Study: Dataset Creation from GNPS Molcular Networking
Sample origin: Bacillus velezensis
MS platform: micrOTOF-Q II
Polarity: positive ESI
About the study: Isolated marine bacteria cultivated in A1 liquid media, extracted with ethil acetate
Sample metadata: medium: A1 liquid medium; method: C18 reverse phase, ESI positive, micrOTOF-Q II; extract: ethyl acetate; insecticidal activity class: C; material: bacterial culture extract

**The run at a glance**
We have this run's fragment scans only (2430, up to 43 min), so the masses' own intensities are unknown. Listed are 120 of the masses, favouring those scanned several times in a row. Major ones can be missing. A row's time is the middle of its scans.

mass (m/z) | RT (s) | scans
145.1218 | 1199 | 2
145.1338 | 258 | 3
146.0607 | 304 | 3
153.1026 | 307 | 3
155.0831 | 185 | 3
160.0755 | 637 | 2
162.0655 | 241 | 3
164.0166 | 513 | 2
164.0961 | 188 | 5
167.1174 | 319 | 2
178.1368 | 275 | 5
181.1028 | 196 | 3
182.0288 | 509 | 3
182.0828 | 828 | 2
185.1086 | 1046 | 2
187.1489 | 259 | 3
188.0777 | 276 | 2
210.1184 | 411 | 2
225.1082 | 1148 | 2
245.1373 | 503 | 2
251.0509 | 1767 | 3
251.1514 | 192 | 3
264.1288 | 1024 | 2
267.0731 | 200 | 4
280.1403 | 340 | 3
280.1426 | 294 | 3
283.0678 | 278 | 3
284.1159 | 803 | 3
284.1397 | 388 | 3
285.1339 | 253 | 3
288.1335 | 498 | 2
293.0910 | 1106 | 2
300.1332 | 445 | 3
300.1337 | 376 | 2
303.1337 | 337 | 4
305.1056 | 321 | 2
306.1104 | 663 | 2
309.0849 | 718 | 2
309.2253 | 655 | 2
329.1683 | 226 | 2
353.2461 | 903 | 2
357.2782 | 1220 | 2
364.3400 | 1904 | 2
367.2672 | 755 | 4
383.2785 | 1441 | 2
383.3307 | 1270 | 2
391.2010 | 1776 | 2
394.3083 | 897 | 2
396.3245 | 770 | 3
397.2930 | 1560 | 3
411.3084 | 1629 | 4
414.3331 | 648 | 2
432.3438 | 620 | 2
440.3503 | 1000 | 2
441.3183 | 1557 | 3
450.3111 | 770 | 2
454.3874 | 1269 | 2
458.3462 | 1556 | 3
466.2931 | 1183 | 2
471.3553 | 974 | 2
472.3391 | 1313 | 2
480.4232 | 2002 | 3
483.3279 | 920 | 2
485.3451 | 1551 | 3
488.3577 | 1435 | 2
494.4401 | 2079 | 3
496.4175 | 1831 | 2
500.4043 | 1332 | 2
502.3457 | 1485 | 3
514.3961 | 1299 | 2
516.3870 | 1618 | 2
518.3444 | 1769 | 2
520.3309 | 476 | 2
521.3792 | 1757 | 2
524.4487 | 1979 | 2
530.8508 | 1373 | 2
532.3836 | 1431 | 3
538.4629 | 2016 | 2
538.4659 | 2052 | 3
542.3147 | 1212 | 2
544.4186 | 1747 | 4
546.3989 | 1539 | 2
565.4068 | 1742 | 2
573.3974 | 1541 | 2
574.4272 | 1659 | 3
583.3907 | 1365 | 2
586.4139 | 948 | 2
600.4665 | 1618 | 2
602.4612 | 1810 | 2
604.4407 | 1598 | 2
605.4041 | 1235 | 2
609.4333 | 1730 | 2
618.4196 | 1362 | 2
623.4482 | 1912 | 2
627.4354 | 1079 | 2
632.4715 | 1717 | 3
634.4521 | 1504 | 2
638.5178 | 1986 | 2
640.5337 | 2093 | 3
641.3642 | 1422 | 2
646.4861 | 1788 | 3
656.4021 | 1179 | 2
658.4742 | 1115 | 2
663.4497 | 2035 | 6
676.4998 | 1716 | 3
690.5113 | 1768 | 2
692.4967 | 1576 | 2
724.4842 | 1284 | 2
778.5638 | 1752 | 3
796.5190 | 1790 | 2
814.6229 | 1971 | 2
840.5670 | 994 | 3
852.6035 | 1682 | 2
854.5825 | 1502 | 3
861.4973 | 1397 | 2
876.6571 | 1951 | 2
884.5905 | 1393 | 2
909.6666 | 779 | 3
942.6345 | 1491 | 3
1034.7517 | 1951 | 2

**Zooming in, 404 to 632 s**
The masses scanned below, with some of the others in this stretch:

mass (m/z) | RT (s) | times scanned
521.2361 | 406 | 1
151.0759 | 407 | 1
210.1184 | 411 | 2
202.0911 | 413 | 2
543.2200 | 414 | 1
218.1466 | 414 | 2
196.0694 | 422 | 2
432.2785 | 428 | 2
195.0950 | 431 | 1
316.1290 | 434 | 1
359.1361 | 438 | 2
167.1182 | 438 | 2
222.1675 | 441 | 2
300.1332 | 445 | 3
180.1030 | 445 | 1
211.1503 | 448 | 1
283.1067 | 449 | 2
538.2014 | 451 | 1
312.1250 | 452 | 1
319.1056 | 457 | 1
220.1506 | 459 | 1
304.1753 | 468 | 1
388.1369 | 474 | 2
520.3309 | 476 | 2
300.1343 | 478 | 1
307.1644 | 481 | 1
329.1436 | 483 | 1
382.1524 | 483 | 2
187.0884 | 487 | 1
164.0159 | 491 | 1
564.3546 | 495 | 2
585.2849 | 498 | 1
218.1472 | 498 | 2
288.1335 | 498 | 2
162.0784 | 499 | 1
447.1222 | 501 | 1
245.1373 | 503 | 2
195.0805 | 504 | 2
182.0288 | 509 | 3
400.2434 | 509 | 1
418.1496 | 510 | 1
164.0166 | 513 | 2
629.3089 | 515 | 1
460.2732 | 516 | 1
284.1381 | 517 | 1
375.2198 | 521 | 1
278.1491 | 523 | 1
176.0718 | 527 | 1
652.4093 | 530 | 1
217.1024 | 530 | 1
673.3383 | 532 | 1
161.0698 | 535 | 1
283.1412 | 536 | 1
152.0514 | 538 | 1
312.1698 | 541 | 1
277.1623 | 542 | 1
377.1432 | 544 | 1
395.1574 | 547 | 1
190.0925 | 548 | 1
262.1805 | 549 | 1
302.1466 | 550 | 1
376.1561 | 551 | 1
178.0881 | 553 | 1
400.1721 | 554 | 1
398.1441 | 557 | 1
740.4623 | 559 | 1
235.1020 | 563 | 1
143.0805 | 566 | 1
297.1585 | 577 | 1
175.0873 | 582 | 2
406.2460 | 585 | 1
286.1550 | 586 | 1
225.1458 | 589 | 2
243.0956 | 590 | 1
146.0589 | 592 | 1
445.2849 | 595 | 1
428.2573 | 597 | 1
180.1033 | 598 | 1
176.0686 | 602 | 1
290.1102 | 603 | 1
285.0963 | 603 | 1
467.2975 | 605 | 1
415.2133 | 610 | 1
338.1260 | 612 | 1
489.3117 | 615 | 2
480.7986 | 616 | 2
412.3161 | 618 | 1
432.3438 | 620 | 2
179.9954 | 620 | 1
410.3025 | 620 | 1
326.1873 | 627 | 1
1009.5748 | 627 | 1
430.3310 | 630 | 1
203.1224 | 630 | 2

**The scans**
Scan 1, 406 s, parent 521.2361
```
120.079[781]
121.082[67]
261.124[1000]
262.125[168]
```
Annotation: Ion formula C28H33N4O6+; adduct and structure open. (p = 0.98). Likely class: Carboxylic acids and derivatives.
Annotated peaks:
- 120.079 = C8H10N+

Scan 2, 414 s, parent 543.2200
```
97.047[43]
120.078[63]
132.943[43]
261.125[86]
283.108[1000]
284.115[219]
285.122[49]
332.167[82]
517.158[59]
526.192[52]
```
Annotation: Formula candidates: C30H31N4O6+ 0.09. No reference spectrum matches.

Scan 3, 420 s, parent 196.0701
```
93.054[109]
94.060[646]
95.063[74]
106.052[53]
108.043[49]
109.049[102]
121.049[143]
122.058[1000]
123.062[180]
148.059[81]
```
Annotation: Small ions: 93.054 C3H9O3+. Formula candidates: C8H10N3O3+ 0.11. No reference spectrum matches.

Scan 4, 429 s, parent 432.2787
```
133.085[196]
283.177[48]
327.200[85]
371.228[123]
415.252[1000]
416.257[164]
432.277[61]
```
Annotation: Likely Nonaethylene glycol, OCCOCCOCCOCCOCCOCCOCCOCCOCCO (C18H38O10, [M+NH4]+). (p = 0.86). Likely class: Organooxygen compounds.
Chance of each structure for C18H38O10 [M+NH4]+:
- 86% Nonaethylene glycol, OCCOCCOCCOCCOCCOCCOCCOCCOCCO
- 14% not listed
Annotated peaks:
- 133.085 = C6H13O3+ from *CCOCCOCCO
- 327.200 = C14H31O8+ from *OCCOCCOCCOCCOCCOCCOCCO
- 371.228 = C16H35O9+ from *OCCOCCOCCOCCOCCOCCOCCOCCO
- 415.252 = C18H39O10+
- 432.277 = C18H42NO10+ (precursor)

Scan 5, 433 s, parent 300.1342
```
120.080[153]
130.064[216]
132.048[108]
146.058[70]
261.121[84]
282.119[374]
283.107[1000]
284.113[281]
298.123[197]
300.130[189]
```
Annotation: C16H18N3O3+; most likely C16H17N3O3 as [M+H]+. No structure assigned. A better scan would help confirm this. (p = 0.86).
Chance of each structure for C16H17N3O3 [M+H]+:
- 39% O=C1C2CC3(O)c4ccccc4NC3N2C(=O)C2CCCN12
- 61% not listed
Annotated peaks:
- 120.080 = C8H10N+
- 130.064 = C9H8N+
- 146.058 = C9H8NO+
- 261.121 = C14H17N2O3+
- 282.119 = C16H16N3O2+
- 283.107 = C16H15N2O3+

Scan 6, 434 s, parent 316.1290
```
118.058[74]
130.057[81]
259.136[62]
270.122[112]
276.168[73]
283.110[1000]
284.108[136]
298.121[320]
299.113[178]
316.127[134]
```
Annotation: Ion formula probably C16H18N3O4+. A better scan would help confirm this.

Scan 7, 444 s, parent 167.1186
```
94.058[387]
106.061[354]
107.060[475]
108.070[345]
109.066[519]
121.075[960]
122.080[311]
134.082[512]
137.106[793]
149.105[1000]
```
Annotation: C9H15N2O+; most likely C9H14N2O as [M+H]+. No structure assigned. A better scan would help confirm this. (p = 0.79).
Annotated peaks:
- 107.060 = C6H7N2+
- 109.066 = C7H9O+
- 121.075 = C7H9N2+
- 137.106 = C8H13N2+
- 149.105 = C9H13N2+

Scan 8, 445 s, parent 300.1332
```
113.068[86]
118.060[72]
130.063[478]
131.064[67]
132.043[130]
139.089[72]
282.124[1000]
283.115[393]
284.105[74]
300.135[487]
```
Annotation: C16H18N3O3+; most likely C16H17N3O3 as [M+H]+. No structure assigned. (p = 0.95).
Chance of each structure for C16H17N3O3 [M+H]+:
- 48% O=C1C2CC3(O)c4ccccc4NC3N2C(=O)C2CCCN12
- 52% not listed
Annotated peaks:
- 118.060 = C3H8N3O2+
- 130.063 = C9H8N+
- 132.043 = C8H6NO+
- 282.124 = C16H16N3O2+
- 284.105 = C15H14N3O3+
- 300.135 = C16H18N3O3+ (precursor)

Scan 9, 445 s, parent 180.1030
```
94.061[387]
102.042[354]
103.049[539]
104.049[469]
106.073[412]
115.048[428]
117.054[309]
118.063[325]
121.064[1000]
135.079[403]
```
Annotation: C10H14NO2+; most likely C10H13NO2 as [M+H]+. No structure assigned. Much of the strong signal is not assigned to this ion.

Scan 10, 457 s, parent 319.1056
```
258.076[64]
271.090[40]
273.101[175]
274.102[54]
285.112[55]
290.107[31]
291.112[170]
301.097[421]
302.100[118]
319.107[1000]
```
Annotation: Losses from the precursor: CH2O2 to 273.101. Formula candidates: C12H20N2O6P+ 0.52. Top candidate: [M+H]+ of C12H19N2O6P. Under C12H20N2O6P+: assigned ions: 301.097 C12H18N2O5P+, 291.112 C11H20N2O5P+, 273.101 C11H18N2O4P+. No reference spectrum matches.

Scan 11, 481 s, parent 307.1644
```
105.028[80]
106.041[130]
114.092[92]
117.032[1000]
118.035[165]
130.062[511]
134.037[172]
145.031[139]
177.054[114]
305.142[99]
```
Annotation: [M+H]+ of C16H22N2O4; probably COc1cc(C=CC(=O)NCCCCNC(C)=O)ccc1O or a near isomer. (p = 0.75). Likely class: Cinnamic acids and derivatives.
Chance of each structure for C16H22N2O4 [M+H]+:
- 43% COc1cc(C=CC(=O)NCCCCNC(C)=O)ccc1O
- 7% COc1ccc(C=CC(=O)NCCCCNC(C)=O)cc1O (in silico)
- 50% not listed
Annotated peaks:
- 105.028 = C2H5N2O3+
- 114.092 = C6H12NO+
- 117.032 = C8H5O+
- 177.054 = C10H9O3+

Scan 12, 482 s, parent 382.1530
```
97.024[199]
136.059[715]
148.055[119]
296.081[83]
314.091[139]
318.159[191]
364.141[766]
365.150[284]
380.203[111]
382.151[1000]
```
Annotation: Losses from the precursor: H2O to 364.141, C5H8 to 314.091. No confident formula. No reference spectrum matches.

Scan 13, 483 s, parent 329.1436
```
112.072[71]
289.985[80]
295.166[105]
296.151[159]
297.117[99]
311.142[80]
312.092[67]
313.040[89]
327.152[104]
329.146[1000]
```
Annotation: Ion formula probably C16H22N2NaO4+. Another ion of the same compound would help confirm this.

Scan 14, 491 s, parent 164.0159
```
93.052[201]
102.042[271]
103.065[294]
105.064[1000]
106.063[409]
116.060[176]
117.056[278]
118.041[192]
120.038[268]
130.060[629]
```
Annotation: No confident formula. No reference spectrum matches.

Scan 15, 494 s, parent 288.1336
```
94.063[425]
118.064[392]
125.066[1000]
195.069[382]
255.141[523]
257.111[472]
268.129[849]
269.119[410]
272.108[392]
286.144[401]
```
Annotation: Ion formula probably C15H18N3O3+. A better scan would help confirm this. Much of the strong signal is not assigned to this ion.

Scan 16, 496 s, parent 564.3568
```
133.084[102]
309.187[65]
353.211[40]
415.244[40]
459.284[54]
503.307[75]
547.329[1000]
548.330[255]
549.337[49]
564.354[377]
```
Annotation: Likely dodecaethylene glycol, OCCOCCOCCOCCOCCOCCOCCOCCOCCOCCOCCOCCO (C24H50O13, [M+NH4]+). (p = 0.80). Likely class: Organooxygen compounds.
Chance of each structure for C24H50O13 [M+NH4]+:
- 80% dodecaethylene glycol, OCCOCCOCCOCCOCCOCCOCCOCCOCCOCCOCCOCCO
- 20% not listed
Annotated peaks:
- 133.084 = C6H13O3+ from *CCOCCOCCO
- 309.187 = C14H29O7+ from *CCOCCOCCOCCOCCOCCOCCO
- 503.307 = C22H47O12+ from *OCCOCCOCCOCCOCCOCCOCCOCCOCCOCCOCCO
- 547.329 = C24H51O13+
- 564.354 = C24H54NO13+ (precursor)

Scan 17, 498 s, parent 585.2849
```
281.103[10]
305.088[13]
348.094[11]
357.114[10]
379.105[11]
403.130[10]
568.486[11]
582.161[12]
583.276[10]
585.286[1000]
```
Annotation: Comes out with scan 16, and the two masses fit one molecule, C24H50O13, as [M+NH4]+ there and [M+K]+ here. The ion is then C24H50KO13+.

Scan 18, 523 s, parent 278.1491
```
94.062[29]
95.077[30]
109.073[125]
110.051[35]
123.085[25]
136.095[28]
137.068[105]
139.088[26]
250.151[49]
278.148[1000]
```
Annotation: Losses from the precursor: CO to 250.151. Small ions: 136.095 C5H14NO3+. No confident formula. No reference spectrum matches.

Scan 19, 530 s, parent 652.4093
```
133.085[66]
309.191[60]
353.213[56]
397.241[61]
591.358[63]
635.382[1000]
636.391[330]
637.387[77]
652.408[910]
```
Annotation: Likely HO-PEG14-OH, OCCOCCOCCOCCOCCOCCOCCOCCOCCOCCOCCOCCOCCOCCO (C28H58O15, [M+NH4]+). (p = 0.77). Likely class: Organooxygen compounds.
Chance of each structure for C28H58O15 [M+NH4]+:
- 77% HO-PEG14-OH, OCCOCCOCCOCCOCCOCCOCCOCCOCCOCCOCCOCCOCCOCCO
- 23% not listed
Annotated peaks:
- 133.085 = C6H13O3+ from *CCOCCOCCO
- 309.191 = C14H29O7+ from *CCOCCOCCOCCOCCOCCOCCO
- 591.358 = C26H55O14+ from *OCCOCCOCCOCCOCCOCCOCCOCCOCCOCCOCCOCCOCCO
- 635.382 = C28H59O15+
- 652.408 = C28H62NO15+ (precursor)

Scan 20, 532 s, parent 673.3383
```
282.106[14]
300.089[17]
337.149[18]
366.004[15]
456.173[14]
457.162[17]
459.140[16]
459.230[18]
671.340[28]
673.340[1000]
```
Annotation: Appears at about the same time as scan 19, and together they fit one molecule, C28H58O15, as [M+NH4]+ there and [M+K]+ here. That would make the ion C28H58KO15+.

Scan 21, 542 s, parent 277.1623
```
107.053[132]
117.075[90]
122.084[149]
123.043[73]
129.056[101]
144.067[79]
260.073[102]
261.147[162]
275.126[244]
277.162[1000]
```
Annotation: No confident formula. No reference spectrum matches.

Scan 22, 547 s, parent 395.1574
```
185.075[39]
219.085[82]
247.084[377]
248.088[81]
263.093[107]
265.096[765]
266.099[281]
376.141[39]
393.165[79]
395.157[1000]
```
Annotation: Ion formula C17H23N4O7+; adduct and structure open. Another ion of the same compound would help confirm this. (p = 0.90).
Annotated peaks:
- 185.075 = C4H13N2O6+
- 265.096 = C16H13N2O2+
- 395.157 = C17H23N4O7+ (precursor)

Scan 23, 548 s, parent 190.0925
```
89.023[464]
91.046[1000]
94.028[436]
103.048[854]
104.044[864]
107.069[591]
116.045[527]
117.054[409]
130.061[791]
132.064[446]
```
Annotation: Small ions: 132.064 C5H10NO3+. No confident formula. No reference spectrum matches.

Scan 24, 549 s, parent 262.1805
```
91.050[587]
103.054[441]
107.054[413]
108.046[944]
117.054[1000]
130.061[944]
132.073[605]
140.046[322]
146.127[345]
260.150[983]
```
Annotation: No confident formula. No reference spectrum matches.

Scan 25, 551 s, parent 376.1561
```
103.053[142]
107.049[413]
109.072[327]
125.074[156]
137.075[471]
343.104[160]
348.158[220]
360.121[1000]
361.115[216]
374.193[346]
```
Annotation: Losses from the precursor: CO to 348.158. No confident formula. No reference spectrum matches.

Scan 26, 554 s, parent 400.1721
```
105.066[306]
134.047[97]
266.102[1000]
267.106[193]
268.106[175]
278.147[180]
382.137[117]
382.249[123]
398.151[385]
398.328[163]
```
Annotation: Formula candidates: C17H26N3O8+ 0.45; C18H30N3O3S2+ 0.20; C21H26N3O3S+ 0.15. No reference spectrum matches.

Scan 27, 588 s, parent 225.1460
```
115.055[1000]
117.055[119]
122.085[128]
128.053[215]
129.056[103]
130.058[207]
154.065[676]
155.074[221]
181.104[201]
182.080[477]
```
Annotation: No confident formula. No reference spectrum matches.

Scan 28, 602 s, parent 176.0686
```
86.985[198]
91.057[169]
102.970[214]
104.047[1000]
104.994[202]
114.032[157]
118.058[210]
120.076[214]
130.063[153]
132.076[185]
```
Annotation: Ion formula probably C10H10NO2+. A better scan would help confirm this. Much of the strong signal is not assigned to this ion.

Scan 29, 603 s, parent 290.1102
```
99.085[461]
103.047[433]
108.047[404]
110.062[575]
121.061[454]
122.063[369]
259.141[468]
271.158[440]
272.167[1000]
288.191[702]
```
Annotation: No confident formula. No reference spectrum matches.

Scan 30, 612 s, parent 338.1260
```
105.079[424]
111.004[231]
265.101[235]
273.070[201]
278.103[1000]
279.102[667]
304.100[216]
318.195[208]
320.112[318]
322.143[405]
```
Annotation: Losses from the precursor: H2O to 320.112, C2H4O2 to 278.103. No confident formula. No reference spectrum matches.

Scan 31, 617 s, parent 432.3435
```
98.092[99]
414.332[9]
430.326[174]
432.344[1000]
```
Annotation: Ion formula probably C27H46NO3+. A better scan would help confirm this.

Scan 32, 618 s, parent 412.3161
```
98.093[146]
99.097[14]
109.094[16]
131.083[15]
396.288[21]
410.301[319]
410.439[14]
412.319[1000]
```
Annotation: Ion formula C27H42NO2+; adduct and structure open.

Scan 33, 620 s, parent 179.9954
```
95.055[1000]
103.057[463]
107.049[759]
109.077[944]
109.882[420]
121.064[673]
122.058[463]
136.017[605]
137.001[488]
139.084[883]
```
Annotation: No confident formula. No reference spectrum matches.

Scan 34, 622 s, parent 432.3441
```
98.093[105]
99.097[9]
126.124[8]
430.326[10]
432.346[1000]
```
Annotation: Ion formula probably C27H46NO3+.

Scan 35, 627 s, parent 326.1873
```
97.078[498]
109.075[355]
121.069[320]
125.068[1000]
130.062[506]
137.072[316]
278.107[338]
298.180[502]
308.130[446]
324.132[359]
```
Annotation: No confident formula. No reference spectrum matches.

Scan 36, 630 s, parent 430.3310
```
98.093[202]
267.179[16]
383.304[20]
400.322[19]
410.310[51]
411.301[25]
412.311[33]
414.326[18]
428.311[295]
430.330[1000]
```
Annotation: Ion formula probably C27H44NO3+. A better scan would help confirm this.

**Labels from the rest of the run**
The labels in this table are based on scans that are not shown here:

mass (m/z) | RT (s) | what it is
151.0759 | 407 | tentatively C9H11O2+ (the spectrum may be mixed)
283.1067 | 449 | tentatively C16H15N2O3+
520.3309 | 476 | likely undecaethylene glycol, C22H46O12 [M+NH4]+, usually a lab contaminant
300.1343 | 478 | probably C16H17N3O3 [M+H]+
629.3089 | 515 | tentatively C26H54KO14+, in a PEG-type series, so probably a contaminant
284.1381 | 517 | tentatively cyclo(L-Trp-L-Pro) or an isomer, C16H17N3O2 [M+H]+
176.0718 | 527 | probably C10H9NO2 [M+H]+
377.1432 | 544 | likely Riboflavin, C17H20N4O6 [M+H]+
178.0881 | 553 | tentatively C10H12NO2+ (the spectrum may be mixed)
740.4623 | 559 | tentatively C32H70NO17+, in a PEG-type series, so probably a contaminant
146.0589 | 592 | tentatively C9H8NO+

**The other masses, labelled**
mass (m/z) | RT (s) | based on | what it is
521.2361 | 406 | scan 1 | C28H33N4O6+
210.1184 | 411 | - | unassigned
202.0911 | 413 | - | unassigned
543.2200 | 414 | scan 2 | unassigned
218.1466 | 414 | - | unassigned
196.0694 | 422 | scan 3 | unassigned
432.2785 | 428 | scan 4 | likely Nonaethylene glycol, C18H38O10 [M+NH4]+, usually a lab contaminant
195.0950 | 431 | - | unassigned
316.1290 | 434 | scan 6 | tentatively C16H18N3O4+
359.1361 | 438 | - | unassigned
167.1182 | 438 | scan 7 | probably C9H14N2O [M+H]+
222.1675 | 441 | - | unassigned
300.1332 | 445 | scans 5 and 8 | probably C16H17N3O3 [M+H]+
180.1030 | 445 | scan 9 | probably C10H13NO2 [M+H]+ (the spectrum may be mixed)
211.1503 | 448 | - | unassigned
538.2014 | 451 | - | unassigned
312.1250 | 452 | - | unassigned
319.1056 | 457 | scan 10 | unassigned
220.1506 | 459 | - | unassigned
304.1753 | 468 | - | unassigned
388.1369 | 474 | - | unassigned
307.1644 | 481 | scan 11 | likely COc1cc(C=CC(=O)NCCCCNC(C)=O)ccc1O or an isomer, C16H22N2O4 [M+H]+
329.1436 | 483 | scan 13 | tentatively C16H22N2NaO4+
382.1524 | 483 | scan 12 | unassigned
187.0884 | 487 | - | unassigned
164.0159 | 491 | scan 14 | unassigned
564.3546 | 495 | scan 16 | likely dodecaethylene glycol, C24H50O13 [M+NH4]+, usually a lab contaminant
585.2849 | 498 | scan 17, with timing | probably [M+K]+ of the molecule that gives 564.3546 (likely dodecaethylene glycol), usually a lab contaminant
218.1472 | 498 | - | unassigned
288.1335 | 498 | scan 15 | tentatively C15H18N3O3+ (the spectrum may be mixed)
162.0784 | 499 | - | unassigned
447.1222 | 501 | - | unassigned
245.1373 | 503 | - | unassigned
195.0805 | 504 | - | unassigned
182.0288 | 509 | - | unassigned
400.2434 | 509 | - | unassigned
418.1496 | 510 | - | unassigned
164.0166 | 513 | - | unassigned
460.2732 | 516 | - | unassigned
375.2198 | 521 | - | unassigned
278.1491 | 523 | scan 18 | unassigned
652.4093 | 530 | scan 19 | likely HO-PEG14-OH, C28H58O15 [M+NH4]+, usually a lab contaminant
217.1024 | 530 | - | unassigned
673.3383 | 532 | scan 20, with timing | probably [M+K]+ of the molecule that gives 652.4093 (likely HO-PEG14-OH), usually a lab contaminant
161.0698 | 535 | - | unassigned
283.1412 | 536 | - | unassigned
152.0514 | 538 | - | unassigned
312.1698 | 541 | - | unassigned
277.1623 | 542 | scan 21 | unassigned
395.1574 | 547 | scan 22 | probably C17H23N4O7+
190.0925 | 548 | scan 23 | unassigned
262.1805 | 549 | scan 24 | unassigned
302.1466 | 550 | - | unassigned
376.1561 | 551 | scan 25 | unassigned
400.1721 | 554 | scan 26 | unassigned
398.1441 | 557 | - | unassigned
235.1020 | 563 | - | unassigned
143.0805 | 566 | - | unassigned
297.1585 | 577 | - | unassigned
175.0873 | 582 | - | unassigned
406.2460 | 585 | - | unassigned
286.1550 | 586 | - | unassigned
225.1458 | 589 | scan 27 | unassigned
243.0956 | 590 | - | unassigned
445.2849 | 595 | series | likely an ethoxylated polymer, in a series 44.026 Da apart in neutral mass
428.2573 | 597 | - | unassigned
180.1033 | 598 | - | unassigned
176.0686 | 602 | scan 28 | tentatively C10H10NO2+ (the spectrum may be mixed)
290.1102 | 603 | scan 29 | unassigned
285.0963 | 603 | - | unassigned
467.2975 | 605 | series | likely an ethoxylated polymer, in a series 44.026 Da apart in neutral mass
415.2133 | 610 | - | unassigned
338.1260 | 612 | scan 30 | unassigned
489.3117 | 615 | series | likely an ethoxylated polymer, in a series 44.026 Da apart in neutral mass
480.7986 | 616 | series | likely an ethoxylated polymer, in a series 44.026 Da apart in neutral mass
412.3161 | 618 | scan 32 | probably C27H42NO2+
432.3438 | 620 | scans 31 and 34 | tentatively C27H46NO3+
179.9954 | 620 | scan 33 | unassigned
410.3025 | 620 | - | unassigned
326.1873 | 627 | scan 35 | unassigned
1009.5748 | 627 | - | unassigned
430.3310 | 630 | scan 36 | tentatively C27H44NO3+
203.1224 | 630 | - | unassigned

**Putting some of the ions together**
- At 495 s, 2 masses probably come from one molecule, likely dodecaethylene glycol (C24H50O13), usually a lab contaminant: 564.3546 [M+NH4]+ and 585.2849 [M+K]+.
- At 530 s, 2 masses probably come from one molecule, likely HO-PEG14-OH (C28H58O15), usually a lab contaminant: 652.4093 [M+NH4]+ and 673.3383 [M+K]+.